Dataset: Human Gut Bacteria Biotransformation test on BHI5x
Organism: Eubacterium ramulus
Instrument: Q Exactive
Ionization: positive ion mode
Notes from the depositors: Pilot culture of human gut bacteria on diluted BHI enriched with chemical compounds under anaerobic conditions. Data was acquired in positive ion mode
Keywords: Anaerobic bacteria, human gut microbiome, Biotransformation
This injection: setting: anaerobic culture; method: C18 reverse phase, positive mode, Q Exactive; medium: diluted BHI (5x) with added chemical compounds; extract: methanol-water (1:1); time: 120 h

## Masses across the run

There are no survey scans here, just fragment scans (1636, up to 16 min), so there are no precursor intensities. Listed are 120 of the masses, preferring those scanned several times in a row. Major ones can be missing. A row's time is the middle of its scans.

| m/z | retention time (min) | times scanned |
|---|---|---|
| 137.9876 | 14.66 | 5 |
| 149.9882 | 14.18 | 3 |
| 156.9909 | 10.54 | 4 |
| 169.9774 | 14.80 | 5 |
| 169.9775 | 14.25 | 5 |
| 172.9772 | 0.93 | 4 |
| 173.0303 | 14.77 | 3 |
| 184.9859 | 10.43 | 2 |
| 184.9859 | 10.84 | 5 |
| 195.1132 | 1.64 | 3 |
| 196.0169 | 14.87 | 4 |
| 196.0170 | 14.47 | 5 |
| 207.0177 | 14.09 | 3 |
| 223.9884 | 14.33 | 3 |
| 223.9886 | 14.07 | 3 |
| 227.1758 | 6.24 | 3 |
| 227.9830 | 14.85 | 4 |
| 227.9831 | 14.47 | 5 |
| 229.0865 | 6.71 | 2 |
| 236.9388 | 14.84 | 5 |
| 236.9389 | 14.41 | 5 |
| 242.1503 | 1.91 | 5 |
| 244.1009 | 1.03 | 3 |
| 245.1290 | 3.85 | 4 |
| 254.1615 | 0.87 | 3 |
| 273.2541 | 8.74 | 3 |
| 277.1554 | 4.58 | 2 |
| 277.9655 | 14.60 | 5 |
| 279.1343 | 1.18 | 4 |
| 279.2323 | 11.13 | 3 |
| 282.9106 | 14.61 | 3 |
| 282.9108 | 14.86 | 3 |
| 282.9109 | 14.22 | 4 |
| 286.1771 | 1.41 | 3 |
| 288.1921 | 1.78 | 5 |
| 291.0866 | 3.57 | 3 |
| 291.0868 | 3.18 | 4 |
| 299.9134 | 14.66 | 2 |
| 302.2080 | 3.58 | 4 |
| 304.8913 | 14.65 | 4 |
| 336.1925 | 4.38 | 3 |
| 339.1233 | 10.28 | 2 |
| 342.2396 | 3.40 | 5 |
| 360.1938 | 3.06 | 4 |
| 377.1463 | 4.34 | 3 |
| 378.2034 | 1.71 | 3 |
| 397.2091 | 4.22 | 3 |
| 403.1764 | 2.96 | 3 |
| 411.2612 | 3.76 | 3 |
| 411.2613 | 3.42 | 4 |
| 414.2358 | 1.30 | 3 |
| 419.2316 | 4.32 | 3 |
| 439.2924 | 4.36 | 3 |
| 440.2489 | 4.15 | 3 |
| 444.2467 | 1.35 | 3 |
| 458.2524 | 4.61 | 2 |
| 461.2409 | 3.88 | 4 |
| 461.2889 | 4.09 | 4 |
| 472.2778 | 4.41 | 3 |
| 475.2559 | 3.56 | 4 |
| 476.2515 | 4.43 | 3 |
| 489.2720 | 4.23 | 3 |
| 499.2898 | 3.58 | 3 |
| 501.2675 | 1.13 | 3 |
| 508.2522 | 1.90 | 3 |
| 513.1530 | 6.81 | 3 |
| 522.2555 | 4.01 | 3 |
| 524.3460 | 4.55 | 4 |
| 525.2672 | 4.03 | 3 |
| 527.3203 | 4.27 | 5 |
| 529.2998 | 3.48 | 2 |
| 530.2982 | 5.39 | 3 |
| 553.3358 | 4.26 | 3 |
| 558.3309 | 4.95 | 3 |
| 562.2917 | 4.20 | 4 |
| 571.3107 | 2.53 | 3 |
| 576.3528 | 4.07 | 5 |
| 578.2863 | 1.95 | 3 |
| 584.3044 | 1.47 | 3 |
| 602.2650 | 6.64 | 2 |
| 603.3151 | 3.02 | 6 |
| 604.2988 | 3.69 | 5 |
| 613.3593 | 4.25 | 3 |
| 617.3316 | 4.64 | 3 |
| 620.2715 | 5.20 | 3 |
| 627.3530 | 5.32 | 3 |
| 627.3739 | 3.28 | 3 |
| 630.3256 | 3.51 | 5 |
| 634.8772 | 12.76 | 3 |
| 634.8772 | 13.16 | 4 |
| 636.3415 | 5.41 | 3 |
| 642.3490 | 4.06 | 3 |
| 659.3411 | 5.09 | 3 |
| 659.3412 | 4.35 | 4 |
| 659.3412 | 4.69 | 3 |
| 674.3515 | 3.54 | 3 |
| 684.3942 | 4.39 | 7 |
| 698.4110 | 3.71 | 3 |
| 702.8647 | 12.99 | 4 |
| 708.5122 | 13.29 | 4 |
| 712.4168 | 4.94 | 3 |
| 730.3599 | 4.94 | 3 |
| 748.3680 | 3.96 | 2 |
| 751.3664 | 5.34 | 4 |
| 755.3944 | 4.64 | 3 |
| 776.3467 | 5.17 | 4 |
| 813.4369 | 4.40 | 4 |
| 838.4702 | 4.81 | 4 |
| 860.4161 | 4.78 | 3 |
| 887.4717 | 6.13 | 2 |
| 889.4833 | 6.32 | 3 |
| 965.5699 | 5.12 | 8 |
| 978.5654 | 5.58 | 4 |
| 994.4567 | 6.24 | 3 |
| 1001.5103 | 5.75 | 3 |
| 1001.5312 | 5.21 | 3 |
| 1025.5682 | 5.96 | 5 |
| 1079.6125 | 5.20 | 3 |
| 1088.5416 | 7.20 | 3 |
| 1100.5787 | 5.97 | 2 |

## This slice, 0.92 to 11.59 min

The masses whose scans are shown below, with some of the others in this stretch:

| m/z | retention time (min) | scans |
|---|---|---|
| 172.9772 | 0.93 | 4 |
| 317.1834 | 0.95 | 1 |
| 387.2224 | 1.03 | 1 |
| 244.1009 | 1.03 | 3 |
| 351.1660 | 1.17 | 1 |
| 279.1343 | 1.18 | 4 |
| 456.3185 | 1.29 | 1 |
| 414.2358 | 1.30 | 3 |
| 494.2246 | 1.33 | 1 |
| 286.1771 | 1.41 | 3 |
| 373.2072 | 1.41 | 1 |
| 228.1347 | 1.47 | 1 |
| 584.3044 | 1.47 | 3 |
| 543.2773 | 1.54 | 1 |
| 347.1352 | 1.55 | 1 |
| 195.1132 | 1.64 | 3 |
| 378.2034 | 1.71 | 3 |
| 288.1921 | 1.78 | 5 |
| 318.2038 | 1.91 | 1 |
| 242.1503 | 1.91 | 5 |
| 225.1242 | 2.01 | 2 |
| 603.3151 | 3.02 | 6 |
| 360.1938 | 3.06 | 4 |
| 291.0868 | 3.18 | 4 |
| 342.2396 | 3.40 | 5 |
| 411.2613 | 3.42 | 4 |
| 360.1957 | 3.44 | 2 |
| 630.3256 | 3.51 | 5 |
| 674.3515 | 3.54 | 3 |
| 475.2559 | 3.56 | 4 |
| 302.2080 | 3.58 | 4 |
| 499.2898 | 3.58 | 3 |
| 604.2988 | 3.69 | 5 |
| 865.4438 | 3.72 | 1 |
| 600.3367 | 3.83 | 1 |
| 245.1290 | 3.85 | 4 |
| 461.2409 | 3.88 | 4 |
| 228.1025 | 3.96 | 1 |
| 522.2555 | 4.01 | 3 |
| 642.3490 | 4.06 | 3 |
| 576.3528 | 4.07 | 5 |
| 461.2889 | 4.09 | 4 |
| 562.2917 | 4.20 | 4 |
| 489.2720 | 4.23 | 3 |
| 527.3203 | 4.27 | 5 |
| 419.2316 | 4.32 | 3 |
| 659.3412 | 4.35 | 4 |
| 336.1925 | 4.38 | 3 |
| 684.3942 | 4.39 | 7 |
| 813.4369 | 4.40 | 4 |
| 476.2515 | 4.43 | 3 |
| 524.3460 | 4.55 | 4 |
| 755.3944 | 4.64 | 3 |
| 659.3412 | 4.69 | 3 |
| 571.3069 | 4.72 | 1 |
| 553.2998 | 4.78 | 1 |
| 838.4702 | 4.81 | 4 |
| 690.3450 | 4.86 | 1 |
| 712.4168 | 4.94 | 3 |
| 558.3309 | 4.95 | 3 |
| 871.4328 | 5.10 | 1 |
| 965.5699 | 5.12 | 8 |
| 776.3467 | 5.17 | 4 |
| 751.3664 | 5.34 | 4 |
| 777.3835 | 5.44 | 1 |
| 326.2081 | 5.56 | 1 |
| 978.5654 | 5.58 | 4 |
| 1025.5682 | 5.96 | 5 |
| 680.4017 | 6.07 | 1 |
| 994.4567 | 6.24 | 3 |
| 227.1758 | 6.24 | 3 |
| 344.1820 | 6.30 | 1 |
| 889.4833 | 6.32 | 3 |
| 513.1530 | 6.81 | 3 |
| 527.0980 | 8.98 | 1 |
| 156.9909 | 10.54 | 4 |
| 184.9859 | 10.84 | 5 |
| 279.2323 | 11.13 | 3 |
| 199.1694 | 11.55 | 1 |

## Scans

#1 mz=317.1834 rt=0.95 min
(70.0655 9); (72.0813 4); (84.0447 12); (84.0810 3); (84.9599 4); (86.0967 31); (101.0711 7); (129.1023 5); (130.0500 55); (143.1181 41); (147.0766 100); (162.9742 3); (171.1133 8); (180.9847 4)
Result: C13H25N4O5+; most likely C13H24N4O5 as [M+H]+. No structure assigned.
Assigned peaks: 70.0655 C4H8N+ | 72.0813 C4H10N+ | 84.0447 C4H6NO+ | 86.0967 C5H12N+ | 101.0711 C4H9N2O+ | 129.1023 C6H13N2O+ | 130.0500 C5H8NO3+ | 143.1181 C7H15N2O+ | 147.0766 C5H11N2O3+ | 171.1133 C8H15N2O2+
Chance of each structure for C13H24N4O5 [M+H]+: Gly-Leu-Gln, CC(C)CC(NC(=O)CN)C(=O)NC(CCC(N)=O)C(=O)O (0.17) | Gly-Ile-Gln, CCC(C)C(NC(=O)CN)C(=O)NC(CCC(N)=O)C(=O)O (0.12) | none of these (0.71)

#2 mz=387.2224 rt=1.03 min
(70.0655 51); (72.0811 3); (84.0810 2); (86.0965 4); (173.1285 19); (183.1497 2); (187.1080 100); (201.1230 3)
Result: C17H31N4O6+; most likely C17H30N4O6 as [M+H]+. No structure assigned.
Assigned peaks: 70.0655 C4H8N+ | 173.1285 C8H17N2O2+ | 187.1080 C8H15N2O3+
Chance of each structure for C17H30N4O6 [M+H]+: CC(NC(=O)C1CCCN1C(=O)C(NC(=O)C(N)C(C)O)C(C)C)C(=O)O (in silico) (0.21) | none of these (0.79)

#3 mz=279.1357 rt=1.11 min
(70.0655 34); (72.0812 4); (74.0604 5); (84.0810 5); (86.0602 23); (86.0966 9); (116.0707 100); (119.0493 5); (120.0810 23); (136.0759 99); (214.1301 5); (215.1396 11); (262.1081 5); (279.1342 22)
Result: Tentatively tyrosyl-proline, NC(Cc1ccc(O)cc1)C(=O)N1CCCC1C(=O)O or a related isomer (C14H18N2O4, [M+H]+).
Assigned peaks: 70.0655 C4H8N+ | 72.0812 C4H10N+ | 74.0604 C3H8NO+ | 84.0810 C5H10N+ | 86.0602 C4H8NO+ | 86.0966 C5H12N+ | 116.0707 C5H10NO2+ | 119.0493 C8H7O+ | 120.0810 C8H10N+ | 136.0759 C8H10NO+ | 262.1081 C14H16NO4+ loss of NH3 | 279.1342 C14H19N2O4+ precursor

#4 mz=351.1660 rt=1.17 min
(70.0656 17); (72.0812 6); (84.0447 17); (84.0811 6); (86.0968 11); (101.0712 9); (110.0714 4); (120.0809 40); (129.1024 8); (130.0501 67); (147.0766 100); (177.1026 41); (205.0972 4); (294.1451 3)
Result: [M+H]+ of C16H22N4O5; probably Gly-Phe-Gln, NCC(=O)NC(Cc1ccccc1)C(=O)NC(CCC(N)=O)C(=O)O or a near isomer.
Assigned peaks: 70.0656 C4H8N+ | 72.0812 C4H10N+ | 84.0447 C4H6NO+ | 84.0811 C5H10N+ | 86.0968 C5H12N+ | 101.0712 C4H9N2O+ | 120.0809 C8H10N+ | 129.1024 C6H13N2O+ | 130.0501 C5H8NO3+ | 147.0766 C5H11N2O3+ | 177.1026 C10H13N2O+

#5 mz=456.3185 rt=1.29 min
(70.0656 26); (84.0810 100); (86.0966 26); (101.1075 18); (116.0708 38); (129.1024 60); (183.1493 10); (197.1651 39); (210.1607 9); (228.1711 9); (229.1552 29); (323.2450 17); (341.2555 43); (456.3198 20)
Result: C22H42N5O5+; most likely C22H41N5O5 as [M+H]+. No structure assigned.
Assigned peaks: 70.0656 C4H8N+ | 84.0810 C5H10N+ | 86.0966 C5H12N+ | 101.1075 C5H13N2+ | 116.0708 C5H10NO2+ | 129.1024 C6H13N2O+ | 183.1493 C10H19N2O+ | 197.1651 C11H21N2O+ | 210.1607 C11H20N3O+ | 228.1711 C11H22N3O2+ | 229.1552 C11H21N2O3+ | 323.2450 C17H31N4O2+ | 341.2555 C17H33N4O3+ | 456.3198 C22H42N5O5+ precursor
Chance of each structure for C22H41N5O5 [M+H]+: CC(C)CC(NC(=O)C(NC(=O)C(N)CCCCN)C(C)C)C(=O)N1CCCC1C(=O)O (in silico) (0.07) | CCC(C)C(NC(=O)C(NC(=O)C(N)CCCCN)C(C)C)C(=O)N1CCCC1C(=O)O (in silico) (0.06) | none of these (0.87)

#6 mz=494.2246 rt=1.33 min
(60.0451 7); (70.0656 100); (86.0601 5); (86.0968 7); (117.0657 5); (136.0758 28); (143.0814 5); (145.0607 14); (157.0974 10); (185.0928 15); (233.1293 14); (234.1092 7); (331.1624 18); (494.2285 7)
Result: [M+H]+ of C22H31N5O8; probably CC(NC(=O)CNC(=O)C(CO)NC(=O)C1CCCN1C(=O)C(N)Cc1ccc(O)cc1)C(=O)O or a near isomer.
Assigned peaks: 60.0451 C2H6NO+ | 70.0656 C4H8N+ | 86.0601 C4H8NO+ | 86.0968 C5H12N+ | 117.0657 C4H9N2O2+ | 136.0758 C8H10NO+ | 143.0814 C6H11N2O2+ | 145.0607 C5H9N2O3+ | 157.0974 C7H13N2O2+ | 185.0928 C8H13N2O3+ | 233.1293 C13H17N2O2+ | 234.1092 C8H16N3O5+ | 331.1624 C13H23N4O6+ | 494.2285 C22H32N5O8+ precursor

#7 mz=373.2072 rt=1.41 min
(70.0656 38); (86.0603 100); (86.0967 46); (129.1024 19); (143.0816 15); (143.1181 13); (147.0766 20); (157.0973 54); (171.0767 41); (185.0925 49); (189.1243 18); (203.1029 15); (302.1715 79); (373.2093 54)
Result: C16H29N4O6+; most likely C16H28N4O6 as [M+H]+. No structure assigned.
Assigned peaks: 70.0656 C4H8N+ | 86.0603 C4H8NO+ | 86.0967 C5H12N+ | 129.1024 C6H13N2O+ | 143.0816 C6H11N2O2+ | 143.1181 C7H15N2O+ | 147.0766 C5H11N2O3+ | 157.0973 C7H13N2O2+ | 171.0767 C7H11N2O3+ | 185.0925 C8H13N2O3+ | 189.1243 C8H17N2O3+ | 203.1029 C8H15N2O4+ | 302.1715 C13H24N3O5+ loss of C3H5NO | 373.2093 C16H29N4O6+ precursor
Chance of each structure for C16H28N4O6 [M+H]+: CC(C)CC(NC(=O)CNC(=O)C1CC(O)CN1C(=O)C(C)N)C(=O)O (in silico) (0.09) | CCC(C)C(NC(=O)CNC(=O)C1CC(O)CN1C(=O)C(C)N)C(=O)O (in silico) (0.03) | none of these (0.88)

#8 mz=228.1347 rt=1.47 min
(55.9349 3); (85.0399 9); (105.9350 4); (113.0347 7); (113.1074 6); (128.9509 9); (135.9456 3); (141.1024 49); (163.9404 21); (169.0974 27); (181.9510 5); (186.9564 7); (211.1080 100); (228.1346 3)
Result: C10H18N3O3+; most likely C10H17N3O3 as [M+H]+. No structure assigned.
Assigned peaks: 85.0399 C3H5N2O+ | 113.0347 C4H5N2O2+ | 113.1074 C6H13N2+ | 141.1024 C7H13N2O+ loss of C3H5NO2 | 169.0974 C8H13N2O2+ loss of C2H5NO | 211.1080 C10H15N2O3+ loss of NH3 | 228.1346 C10H18N3O3+ precursor
Chance of each structure for C10H17N3O3 [M+H]+: Cordycedipeptide A, CCC(C)C1NC(=O)C(CC(N)=O)NC1=O (0.39) | CC(C)CC1NC(=O)C(CC(N)=O)NC1=O (0.20) | none of these (0.41)

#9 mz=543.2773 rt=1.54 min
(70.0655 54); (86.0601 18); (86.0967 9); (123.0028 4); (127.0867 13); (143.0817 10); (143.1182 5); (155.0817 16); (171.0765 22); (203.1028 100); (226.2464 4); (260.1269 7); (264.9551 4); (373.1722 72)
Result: C23H39N6O9+; most likely C23H38N6O9 as [M+H]+. No structure assigned.
Assigned peaks: 70.0655 C4H8N+ | 86.0601 C4H8NO+ | 86.0967 C5H12N+ | 127.0867 C6H11N2O+ | 143.0817 C6H11N2O2+ | 143.1182 C7H15N2O+ | 155.0817 C7H11N2O2+ | 171.0765 C7H11N2O3+ | 203.1028 C8H15N2O4+ | 373.1722 C15H25N4O7+

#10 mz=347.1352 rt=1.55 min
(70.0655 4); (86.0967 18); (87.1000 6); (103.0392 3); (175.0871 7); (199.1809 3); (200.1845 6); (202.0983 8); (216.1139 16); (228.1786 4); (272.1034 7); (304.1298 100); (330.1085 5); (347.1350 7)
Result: Ion formula C16H19N4O5+; adduct and structure open.
Assigned peaks: 86.0967 C5H12N+ | 175.0871 C10H11N2O+ | 202.0983 C11H12N3O+ | 216.1139 C12H14N3O+ | 272.1034 C14H14N3O3+ loss of C2H5NO2 | 304.1298 C15H18N3O4+ loss of HNCO | 330.1085 C16H16N3O5+ loss of NH3 | 347.1350 C16H19N4O5+ precursor

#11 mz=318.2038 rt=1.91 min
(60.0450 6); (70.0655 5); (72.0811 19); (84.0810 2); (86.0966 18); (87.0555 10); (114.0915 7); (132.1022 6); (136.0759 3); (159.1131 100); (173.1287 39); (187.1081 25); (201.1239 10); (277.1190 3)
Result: C14H28N3O5+; most likely C14H27N3O5 as [M+H]+. No structure assigned.
Assigned peaks: 60.0450 C2H6NO+ | 70.0655 C4H8N+ | 72.0811 C4H10N+ | 86.0966 C5H12N+ | 87.0555 C3H7N2O+ | 114.0915 C6H12NO+ | 132.1022 C6H14NO2+ | 159.1131 C7H15N2O2+ | 173.1287 C8H17N2O2+ | 187.1081 C8H15N2O3+ | 201.1239 C9H17N2O3+
Chance of each structure for C14H27N3O5 [M+H]+: Ser-Val-Leu, CC(C)CC(NC(=O)C(NC(=O)C(N)CO)C(C)C)C(=O)O (0.15) | Ser-Val-Ile, CCC(C)C(NC(=O)C(NC(=O)C(N)CO)C(C)C)C(=O)O (0.12) | none of these (0.73)

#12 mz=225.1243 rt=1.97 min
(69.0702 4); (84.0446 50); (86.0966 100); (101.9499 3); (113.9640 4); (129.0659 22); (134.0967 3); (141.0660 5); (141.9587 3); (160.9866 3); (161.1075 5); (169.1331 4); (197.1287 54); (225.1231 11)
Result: Ion formula C11H17N2O3+; adduct and structure open. Class: Carboxylic acids and derivatives.
Assigned peaks: 84.0446 C4H6NO+ | 86.0966 C5H12N+ | 129.0659 C5H9N2O2+ loss of C6H8O | 141.0660 C6H9N2O2+ loss of C5H8O | 161.1075 C10H13N2+ loss of CH2O2 + H2O | 169.1331 C9H17N2O+ loss of C2O2 | 197.1287 C10H17N2O2+ loss of CO | 225.1231 C11H17N2O3+ precursor
Chance of each structure: Pyroglutamylleucine, CC(C)CC(NC(=O)C1CCC(=O)N1)C(=O)O as [M+H-H2O]+ (0.14) | CC(C)CC1NC(=O)C(CCC(=O)O)NC1=O as [M+H-H2O]+ (0.13) | CC(C)CC1NC(=O)C2CC(=O)CN2C1=O as [M+H]+ (in silico) (0.03) | none of these (0.70)

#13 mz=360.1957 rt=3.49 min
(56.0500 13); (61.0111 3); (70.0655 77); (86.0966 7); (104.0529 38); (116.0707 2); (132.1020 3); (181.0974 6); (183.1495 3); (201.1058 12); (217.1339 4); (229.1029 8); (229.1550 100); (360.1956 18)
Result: Ion formula C16H30N3O4S+; adduct and structure open.
Assigned peaks: 56.0500 C3H6N+ | 70.0655 C4H8N+ | 86.0966 C5H12N+ | 104.0529 C4H10NS+ | 181.0974 C9H13N2O2+ | 201.1058 C9H17N2OS+ | 229.1550 C11H21N2O3+ | 360.1956 C16H30N3O4S+ precursor

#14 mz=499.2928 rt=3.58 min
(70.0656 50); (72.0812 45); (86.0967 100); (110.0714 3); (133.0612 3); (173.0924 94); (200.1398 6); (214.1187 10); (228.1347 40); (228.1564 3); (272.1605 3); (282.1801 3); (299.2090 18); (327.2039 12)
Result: Small ions: 173.0924 C7H13N2O3+, 86.0967 C5H12N+, 72.0812 C4H10N+, 70.0656 C4H8N+. Tentative formulas, best first: C27H39N4O5+ 0.10. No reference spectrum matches.

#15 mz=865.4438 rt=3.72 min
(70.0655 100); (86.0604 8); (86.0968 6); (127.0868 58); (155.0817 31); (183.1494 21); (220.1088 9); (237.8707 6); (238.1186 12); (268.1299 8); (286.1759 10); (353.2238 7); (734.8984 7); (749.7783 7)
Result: Small ions: 155.0817 C7H11N2O2+, 127.0868 C6H11N2O+, 86.0968 C5H12N+, 86.0604 C4H8NO+, 70.0655 C4H8N+. No confident formula. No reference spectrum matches.

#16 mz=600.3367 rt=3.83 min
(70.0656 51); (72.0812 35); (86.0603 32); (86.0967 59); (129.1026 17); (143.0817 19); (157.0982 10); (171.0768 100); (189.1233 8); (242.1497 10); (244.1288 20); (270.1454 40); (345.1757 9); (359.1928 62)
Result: C26H46N7O9+; most likely C26H45N7O9 as [M+H]+. No structure assigned.
Assigned peaks: 70.0656 C4H8N+ | 72.0812 C4H10N+ | 86.0603 C4H8NO+ | 86.0967 C5H12N+ | 129.1026 C6H13N2O+ | 143.0817 C6H11N2O2+ | 157.0982 C7H13N2O2+ | 171.0768 C7H11N2O3+ | 189.1233 C8H17N2O3+ | 242.1497 C11H20N3O3+ | 244.1288 C10H18N3O4+ | 270.1454 C12H20N3O4+ | 359.1928 C15H27N4O6+

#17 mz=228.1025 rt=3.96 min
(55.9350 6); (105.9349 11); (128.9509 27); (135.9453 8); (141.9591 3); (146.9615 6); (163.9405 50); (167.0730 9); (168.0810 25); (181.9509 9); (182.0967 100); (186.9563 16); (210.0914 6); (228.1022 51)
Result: Ion formula C14H14NO2+; adduct and structure open. Another ion of the same compound would help confirm this.
Assigned peaks: 168.0810 C12H10N+ loss of C2H4O2 | 182.0967 C13H12N+ loss of CH2O2 | 210.0914 C14H12NO+ loss of H2O | 228.1022 C14H14NO2+ precursor

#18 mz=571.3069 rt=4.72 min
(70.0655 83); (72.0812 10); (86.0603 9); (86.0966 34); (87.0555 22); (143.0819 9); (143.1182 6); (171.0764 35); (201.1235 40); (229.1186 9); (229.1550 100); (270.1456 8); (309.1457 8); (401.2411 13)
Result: C25H43N6O9+; most likely C25H42N6O9 as [M+H]+. No structure assigned.
Assigned peaks: 70.0655 C4H8N+ | 72.0812 C4H10N+ | 86.0603 C4H8NO+ | 86.0966 C5H12N+ | 87.0555 C3H7N2O+ | 143.0819 C6H11N2O2+ | 143.1182 C7H15N2O+ | 171.0764 C7H11N2O3+ | 201.1235 C9H17N2O3+ | 229.1186 C10H17N2O4+ | 229.1550 C11H21N2O3+ | 270.1456 C12H20N3O4+

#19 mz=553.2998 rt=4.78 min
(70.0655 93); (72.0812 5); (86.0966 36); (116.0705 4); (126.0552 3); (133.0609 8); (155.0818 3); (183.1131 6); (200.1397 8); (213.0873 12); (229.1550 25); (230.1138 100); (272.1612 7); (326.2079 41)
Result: Ion formula C25H41N6O8+; adduct and structure open. Another ion of the same compound would help confirm this.
Assigned peaks: 70.0655 C4H8N+ | 72.0812 C4H10N+ | 86.0966 C5H12N+ | 116.0705 C5H10NO2+ | 133.0609 C4H9N2O3+ | 183.1131 C9H15N2O2+ | 200.1397 C9H18N3O2+ | 213.0873 C9H13N2O4+ | 229.1550 C11H21N2O3+ | 230.1138 C9H16N3O4+ | 272.1612 C12H22N3O4+ | 326.2079 C16H28N3O4+

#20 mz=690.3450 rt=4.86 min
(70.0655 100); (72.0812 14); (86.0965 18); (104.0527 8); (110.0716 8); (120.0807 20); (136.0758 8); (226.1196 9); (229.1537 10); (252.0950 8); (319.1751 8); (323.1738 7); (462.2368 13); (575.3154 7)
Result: C30H49N7NaO10+; most likely C30H49N7O10 as [M+Na]+. No structure assigned. Another ion of the same compound would help confirm this.
Assigned peaks: 70.0655 C4H8N+ | 72.0812 C4H10N+ | 86.0965 C5H12N+ | 110.0716 C5H8N3+ | 120.0807 C8H10N+ | 136.0758 C8H10NO+ | 323.1738 C18H24N2NaO2+ | 575.3154 C26H44N6NaO7+

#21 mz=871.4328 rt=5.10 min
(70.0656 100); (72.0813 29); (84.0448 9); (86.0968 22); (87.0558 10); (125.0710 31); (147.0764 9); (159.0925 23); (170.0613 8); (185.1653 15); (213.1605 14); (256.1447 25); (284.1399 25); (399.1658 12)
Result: C40H59N10O12+; most likely C40H58N10O12 as [M+H]+. No structure assigned.
Assigned peaks: 70.0656 C4H8N+ | 72.0813 C4H10N+ | 84.0448 C4H6NO+ | 86.0968 C5H12N+ | 87.0558 C3H7N2O+ | 125.0710 C6H9N2O+ | 147.0764 C5H11N2O3+ | 159.0925 C10H11N2+ | 185.1653 C10H21N2O+ | 213.1605 C11H21N2O2+ | 256.1447 C15H18N3O+ | 284.1399 C16H18N3O2+

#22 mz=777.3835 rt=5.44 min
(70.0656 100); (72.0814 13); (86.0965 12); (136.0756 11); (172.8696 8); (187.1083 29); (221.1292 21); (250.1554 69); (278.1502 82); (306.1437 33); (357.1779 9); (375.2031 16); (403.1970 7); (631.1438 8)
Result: Small ions: 136.0756 C8H10NO+, 86.0965 C5H12N+, 72.0814 C4H10N+, 70.0656 C4H8N+. No confident formula. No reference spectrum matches.

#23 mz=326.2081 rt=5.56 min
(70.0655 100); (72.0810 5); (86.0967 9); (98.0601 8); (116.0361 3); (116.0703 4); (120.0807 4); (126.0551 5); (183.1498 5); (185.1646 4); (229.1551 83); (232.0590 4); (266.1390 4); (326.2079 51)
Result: Ion formula C16H28N3O4+; adduct and structure open.
Assigned peaks: 70.0655 C4H8N+ | 72.0810 C4H10N+ | 86.0967 C5H12N+ | 98.0601 C5H8NO+ | 116.0703 C5H10NO2+ | 120.0807 C8H10N+ | 126.0551 C6H8NO2+ | 183.1498 C10H19N2O+ | 229.1551 C11H21N2O3+ loss of C5H7NO | 266.1390 C14H20NO4+ loss of C2H8N2 | 326.2079 C16H28N3O4+ precursor

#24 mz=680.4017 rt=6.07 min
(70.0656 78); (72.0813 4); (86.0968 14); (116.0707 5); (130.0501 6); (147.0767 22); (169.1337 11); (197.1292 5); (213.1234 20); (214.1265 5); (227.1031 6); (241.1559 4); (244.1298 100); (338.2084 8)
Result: Small ions: 169.1337 C9H17N2O+, 147.0767 C5H11N2O3+, 130.0501 C5H8NO3+, 116.0707 C5H10NO2+, 86.0968 C5H12N+, 70.0656 C4H8N+. No confident formula. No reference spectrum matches.

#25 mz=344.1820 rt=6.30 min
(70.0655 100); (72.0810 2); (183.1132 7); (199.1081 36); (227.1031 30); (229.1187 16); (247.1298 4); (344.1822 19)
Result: Ion formula C15H26N3O6+; adduct and structure open. Class: Carboxylic acids and derivatives.
Assigned peaks: 70.0655 C4H8N+ | 183.1132 C9H15N2O2+ | 199.1081 C9H15N2O3+ | 227.1031 C10H15N2O4+ | 229.1187 C10H17N2O4+ | 344.1822 C15H26N3O6+ precursor

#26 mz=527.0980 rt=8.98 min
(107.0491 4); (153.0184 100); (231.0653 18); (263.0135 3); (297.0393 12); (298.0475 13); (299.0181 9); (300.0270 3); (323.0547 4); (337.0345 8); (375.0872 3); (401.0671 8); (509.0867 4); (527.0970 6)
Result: C29H19O10+; most likely C29H18O10 as [M+H]+. No structure assigned.
Assigned peaks: 153.0184 C7H5O4+ | 231.0653 C13H11O4+ | 297.0393 C16H9O6+ | 298.0475 C16H10O6+• | 323.0547 C18H11O6+ | 401.0671 C23H13O7+ | 527.0970 C29H19O10+ precursor

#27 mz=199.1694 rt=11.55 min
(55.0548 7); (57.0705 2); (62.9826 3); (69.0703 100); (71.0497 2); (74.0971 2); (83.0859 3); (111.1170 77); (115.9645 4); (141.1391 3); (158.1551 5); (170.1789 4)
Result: Ion formula C12H23O2+; adduct and structure open.
Assigned peaks: 55.0548 C4H7+ | 69.0703 C5H9+ | 111.1170 C8H15+ loss of C4H8O2
Chance of each structure for C12H24O3 [M+H-H2O]+: CC(C)C(=O)OCC(C)(C)C(O)C(C)C (0.16) | none of these (0.84)

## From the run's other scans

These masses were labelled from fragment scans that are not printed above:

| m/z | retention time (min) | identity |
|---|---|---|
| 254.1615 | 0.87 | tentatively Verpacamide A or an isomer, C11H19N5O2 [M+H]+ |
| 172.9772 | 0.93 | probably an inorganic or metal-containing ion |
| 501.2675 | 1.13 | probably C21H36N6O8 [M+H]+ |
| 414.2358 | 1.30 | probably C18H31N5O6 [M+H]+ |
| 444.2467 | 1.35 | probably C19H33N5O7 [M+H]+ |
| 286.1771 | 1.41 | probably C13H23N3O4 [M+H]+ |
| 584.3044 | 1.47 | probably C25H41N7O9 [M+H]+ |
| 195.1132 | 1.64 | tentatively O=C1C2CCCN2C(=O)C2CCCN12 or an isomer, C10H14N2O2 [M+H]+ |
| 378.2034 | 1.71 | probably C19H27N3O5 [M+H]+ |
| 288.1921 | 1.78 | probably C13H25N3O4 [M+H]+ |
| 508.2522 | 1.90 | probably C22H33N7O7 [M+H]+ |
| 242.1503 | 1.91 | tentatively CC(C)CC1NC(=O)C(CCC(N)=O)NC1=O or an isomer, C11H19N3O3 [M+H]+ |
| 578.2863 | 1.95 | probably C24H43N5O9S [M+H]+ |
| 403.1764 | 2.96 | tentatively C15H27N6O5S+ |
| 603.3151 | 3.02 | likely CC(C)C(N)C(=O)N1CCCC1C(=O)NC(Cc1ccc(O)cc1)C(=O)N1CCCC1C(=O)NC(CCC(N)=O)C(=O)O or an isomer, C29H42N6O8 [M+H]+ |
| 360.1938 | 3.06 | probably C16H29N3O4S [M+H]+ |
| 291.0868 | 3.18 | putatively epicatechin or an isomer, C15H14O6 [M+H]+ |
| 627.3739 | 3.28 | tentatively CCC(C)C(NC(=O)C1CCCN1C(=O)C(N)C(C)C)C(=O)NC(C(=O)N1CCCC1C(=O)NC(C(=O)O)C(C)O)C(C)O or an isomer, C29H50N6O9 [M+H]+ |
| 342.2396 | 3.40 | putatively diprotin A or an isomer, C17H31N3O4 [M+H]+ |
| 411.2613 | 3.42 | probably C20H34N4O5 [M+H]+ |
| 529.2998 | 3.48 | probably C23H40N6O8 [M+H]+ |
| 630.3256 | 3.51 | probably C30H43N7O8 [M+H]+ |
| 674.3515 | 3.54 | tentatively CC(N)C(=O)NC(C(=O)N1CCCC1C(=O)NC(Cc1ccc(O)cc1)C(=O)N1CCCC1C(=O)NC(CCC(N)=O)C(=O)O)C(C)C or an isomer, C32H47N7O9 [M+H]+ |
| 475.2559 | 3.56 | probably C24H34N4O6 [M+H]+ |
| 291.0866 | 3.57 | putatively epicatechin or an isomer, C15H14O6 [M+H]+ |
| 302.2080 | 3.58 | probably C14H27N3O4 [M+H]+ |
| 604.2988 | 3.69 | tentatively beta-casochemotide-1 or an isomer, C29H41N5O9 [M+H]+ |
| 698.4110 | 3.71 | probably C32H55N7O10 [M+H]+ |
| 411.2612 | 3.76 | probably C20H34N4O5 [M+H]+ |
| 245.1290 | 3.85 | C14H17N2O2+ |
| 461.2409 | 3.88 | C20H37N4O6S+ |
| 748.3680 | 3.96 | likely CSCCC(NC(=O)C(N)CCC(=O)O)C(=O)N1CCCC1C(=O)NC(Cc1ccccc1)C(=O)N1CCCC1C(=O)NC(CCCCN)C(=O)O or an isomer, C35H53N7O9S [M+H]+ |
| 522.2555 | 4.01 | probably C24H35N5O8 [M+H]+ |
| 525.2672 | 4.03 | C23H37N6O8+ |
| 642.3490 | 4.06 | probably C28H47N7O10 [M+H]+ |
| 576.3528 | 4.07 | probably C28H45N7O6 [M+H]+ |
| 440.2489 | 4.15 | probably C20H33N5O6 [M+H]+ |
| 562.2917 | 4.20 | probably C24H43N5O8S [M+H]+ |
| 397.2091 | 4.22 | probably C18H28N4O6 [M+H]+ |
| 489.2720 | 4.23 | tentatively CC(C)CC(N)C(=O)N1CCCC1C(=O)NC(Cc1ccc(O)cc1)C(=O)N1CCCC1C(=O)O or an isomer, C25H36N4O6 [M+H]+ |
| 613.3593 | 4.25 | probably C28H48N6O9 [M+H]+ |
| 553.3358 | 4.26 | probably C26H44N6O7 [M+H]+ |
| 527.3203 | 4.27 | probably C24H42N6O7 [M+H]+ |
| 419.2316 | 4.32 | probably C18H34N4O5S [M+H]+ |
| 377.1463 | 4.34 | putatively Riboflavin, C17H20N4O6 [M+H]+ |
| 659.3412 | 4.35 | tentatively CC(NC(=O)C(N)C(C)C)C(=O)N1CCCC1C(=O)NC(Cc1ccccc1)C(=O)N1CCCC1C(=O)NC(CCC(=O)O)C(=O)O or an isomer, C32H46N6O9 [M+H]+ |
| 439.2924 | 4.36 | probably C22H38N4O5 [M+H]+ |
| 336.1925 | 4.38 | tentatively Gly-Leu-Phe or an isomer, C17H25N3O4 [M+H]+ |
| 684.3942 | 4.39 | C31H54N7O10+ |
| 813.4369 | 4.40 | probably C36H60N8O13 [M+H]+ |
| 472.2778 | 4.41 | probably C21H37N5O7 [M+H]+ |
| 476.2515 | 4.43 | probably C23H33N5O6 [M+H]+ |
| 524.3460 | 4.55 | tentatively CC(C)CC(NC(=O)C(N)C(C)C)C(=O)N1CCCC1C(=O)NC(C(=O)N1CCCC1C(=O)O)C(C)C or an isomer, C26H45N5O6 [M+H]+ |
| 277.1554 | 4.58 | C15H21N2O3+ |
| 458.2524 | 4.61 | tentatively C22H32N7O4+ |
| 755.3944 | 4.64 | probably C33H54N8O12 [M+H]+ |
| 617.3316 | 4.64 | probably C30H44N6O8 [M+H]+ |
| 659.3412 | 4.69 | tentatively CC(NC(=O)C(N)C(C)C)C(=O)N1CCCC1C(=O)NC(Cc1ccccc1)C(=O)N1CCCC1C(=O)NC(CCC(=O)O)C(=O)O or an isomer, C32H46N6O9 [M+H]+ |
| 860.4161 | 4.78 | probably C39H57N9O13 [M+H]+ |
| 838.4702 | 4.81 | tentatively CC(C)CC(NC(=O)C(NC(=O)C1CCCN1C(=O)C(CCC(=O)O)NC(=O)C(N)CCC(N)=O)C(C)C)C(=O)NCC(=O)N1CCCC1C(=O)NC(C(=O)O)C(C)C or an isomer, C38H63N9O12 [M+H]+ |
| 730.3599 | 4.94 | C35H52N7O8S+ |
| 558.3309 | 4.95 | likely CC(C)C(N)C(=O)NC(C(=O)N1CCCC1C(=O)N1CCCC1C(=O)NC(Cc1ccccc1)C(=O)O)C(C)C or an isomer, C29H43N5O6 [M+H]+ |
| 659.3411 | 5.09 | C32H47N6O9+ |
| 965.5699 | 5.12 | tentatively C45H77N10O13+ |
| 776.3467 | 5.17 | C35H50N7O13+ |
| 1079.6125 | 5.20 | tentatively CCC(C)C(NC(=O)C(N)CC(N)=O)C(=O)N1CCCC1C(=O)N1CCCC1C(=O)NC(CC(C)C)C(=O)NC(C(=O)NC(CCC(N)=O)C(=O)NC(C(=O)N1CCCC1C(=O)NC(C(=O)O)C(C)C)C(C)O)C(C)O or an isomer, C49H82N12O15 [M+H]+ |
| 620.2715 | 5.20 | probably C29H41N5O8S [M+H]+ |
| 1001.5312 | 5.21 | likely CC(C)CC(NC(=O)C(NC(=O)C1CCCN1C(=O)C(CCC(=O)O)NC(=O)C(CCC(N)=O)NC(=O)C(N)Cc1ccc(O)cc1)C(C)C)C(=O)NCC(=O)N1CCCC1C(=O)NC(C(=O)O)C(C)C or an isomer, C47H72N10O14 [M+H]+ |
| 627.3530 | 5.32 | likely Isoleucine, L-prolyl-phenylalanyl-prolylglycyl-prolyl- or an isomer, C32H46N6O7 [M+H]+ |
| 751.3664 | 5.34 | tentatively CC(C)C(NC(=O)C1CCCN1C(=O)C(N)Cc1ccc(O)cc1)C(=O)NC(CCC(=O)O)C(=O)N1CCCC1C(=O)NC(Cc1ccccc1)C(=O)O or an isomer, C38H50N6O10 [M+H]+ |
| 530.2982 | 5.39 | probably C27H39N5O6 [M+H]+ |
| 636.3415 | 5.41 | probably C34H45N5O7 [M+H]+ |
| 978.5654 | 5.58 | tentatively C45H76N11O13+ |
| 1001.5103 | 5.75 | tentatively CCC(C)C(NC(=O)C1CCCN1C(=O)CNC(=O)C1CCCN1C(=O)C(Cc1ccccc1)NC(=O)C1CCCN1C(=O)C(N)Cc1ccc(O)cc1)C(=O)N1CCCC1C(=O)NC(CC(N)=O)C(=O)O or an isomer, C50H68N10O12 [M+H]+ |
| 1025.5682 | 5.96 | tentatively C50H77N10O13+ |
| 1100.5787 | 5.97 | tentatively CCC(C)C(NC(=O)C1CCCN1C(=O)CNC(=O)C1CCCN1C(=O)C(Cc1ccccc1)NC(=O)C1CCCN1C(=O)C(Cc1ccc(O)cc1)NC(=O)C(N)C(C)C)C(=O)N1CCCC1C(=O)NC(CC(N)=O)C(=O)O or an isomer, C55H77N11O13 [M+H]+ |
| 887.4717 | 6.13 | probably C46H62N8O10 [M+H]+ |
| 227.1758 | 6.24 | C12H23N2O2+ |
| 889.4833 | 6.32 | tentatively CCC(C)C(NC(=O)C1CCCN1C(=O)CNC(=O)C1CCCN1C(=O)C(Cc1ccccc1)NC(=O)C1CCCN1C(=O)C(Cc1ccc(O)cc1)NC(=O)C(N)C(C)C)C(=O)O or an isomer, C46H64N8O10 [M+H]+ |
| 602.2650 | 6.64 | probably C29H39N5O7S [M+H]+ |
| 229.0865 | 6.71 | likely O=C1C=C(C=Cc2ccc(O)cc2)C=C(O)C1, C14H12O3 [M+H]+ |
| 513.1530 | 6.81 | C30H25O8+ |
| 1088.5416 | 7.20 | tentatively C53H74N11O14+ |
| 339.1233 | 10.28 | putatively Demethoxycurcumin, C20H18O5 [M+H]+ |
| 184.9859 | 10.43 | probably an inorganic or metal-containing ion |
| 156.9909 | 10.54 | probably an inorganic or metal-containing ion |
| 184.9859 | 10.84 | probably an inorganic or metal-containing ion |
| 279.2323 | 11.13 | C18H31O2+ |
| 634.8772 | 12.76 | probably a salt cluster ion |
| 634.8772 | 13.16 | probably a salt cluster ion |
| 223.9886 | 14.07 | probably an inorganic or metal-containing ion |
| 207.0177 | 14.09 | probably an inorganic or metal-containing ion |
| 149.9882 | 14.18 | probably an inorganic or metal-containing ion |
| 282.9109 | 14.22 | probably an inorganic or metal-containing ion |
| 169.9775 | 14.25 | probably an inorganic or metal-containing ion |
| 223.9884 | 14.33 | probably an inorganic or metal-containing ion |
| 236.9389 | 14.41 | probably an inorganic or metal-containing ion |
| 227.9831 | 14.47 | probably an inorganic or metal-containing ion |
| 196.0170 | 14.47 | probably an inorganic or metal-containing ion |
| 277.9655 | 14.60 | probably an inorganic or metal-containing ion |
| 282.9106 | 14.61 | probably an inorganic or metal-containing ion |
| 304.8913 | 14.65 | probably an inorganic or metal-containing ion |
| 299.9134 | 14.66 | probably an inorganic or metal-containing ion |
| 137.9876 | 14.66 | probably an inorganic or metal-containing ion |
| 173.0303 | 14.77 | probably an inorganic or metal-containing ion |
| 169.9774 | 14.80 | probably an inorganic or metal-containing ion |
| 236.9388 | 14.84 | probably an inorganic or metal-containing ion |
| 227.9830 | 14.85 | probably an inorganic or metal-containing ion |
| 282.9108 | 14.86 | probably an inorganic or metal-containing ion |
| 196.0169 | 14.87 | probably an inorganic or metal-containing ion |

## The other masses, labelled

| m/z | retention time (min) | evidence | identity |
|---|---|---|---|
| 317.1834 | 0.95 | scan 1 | probably C13H24N4O5 [M+H]+ |
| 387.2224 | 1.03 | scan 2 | probably C17H30N4O6 [M+H]+ |
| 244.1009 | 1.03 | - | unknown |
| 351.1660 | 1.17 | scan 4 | likely Gly-Phe-Gln or an isomer, C16H22N4O5 [M+H]+ |
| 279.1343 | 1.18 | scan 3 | tentatively tyrosyl-proline or an isomer, C14H18N2O4 [M+H]+ |
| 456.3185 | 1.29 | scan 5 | probably C22H41N5O5 [M+H]+ |
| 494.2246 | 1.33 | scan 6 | likely CC(NC(=O)CNC(=O)C(CO)NC(=O)C1CCCN1C(=O)C(N)Cc1ccc(O)cc1)C(=O)O or an isomer, C22H31N5O8 [M+H]+ |
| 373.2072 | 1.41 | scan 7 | probably C16H28N4O6 [M+H]+ |
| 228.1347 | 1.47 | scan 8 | probably C10H17N3O3 [M+H]+ |
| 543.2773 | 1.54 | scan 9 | probably C23H38N6O9 [M+H]+ |
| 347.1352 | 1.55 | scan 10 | C16H19N4O5+ |
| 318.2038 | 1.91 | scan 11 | probably C14H27N3O5 [M+H]+ |
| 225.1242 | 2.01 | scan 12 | C11H17N2O3+ |
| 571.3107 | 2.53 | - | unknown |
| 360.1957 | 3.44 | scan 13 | C16H30N3O4S+ |
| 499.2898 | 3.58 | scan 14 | unknown |
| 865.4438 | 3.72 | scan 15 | unknown |
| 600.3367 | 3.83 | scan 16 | probably C26H45N7O9 [M+H]+ |
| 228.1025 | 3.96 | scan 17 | probably C14H14NO2+ |
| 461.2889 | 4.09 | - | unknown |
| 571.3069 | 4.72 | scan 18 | probably C25H42N6O9 [M+H]+ |
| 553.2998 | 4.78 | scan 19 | probably C25H41N6O8+ |
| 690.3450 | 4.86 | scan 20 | probably C30H49N7O10 [M+Na]+ |
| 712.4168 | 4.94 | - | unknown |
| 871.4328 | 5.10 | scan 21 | probably C40H58N10O12 [M+H]+ |
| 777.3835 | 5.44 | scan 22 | unknown |
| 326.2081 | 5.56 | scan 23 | C16H28N3O4+ |
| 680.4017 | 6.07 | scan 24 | unknown |
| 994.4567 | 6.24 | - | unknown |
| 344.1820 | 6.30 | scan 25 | C15H26N3O6+ |
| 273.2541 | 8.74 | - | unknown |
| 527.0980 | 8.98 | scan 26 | probably C29H18O10 [M+H]+ |
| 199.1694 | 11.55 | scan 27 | C12H23O2+ |
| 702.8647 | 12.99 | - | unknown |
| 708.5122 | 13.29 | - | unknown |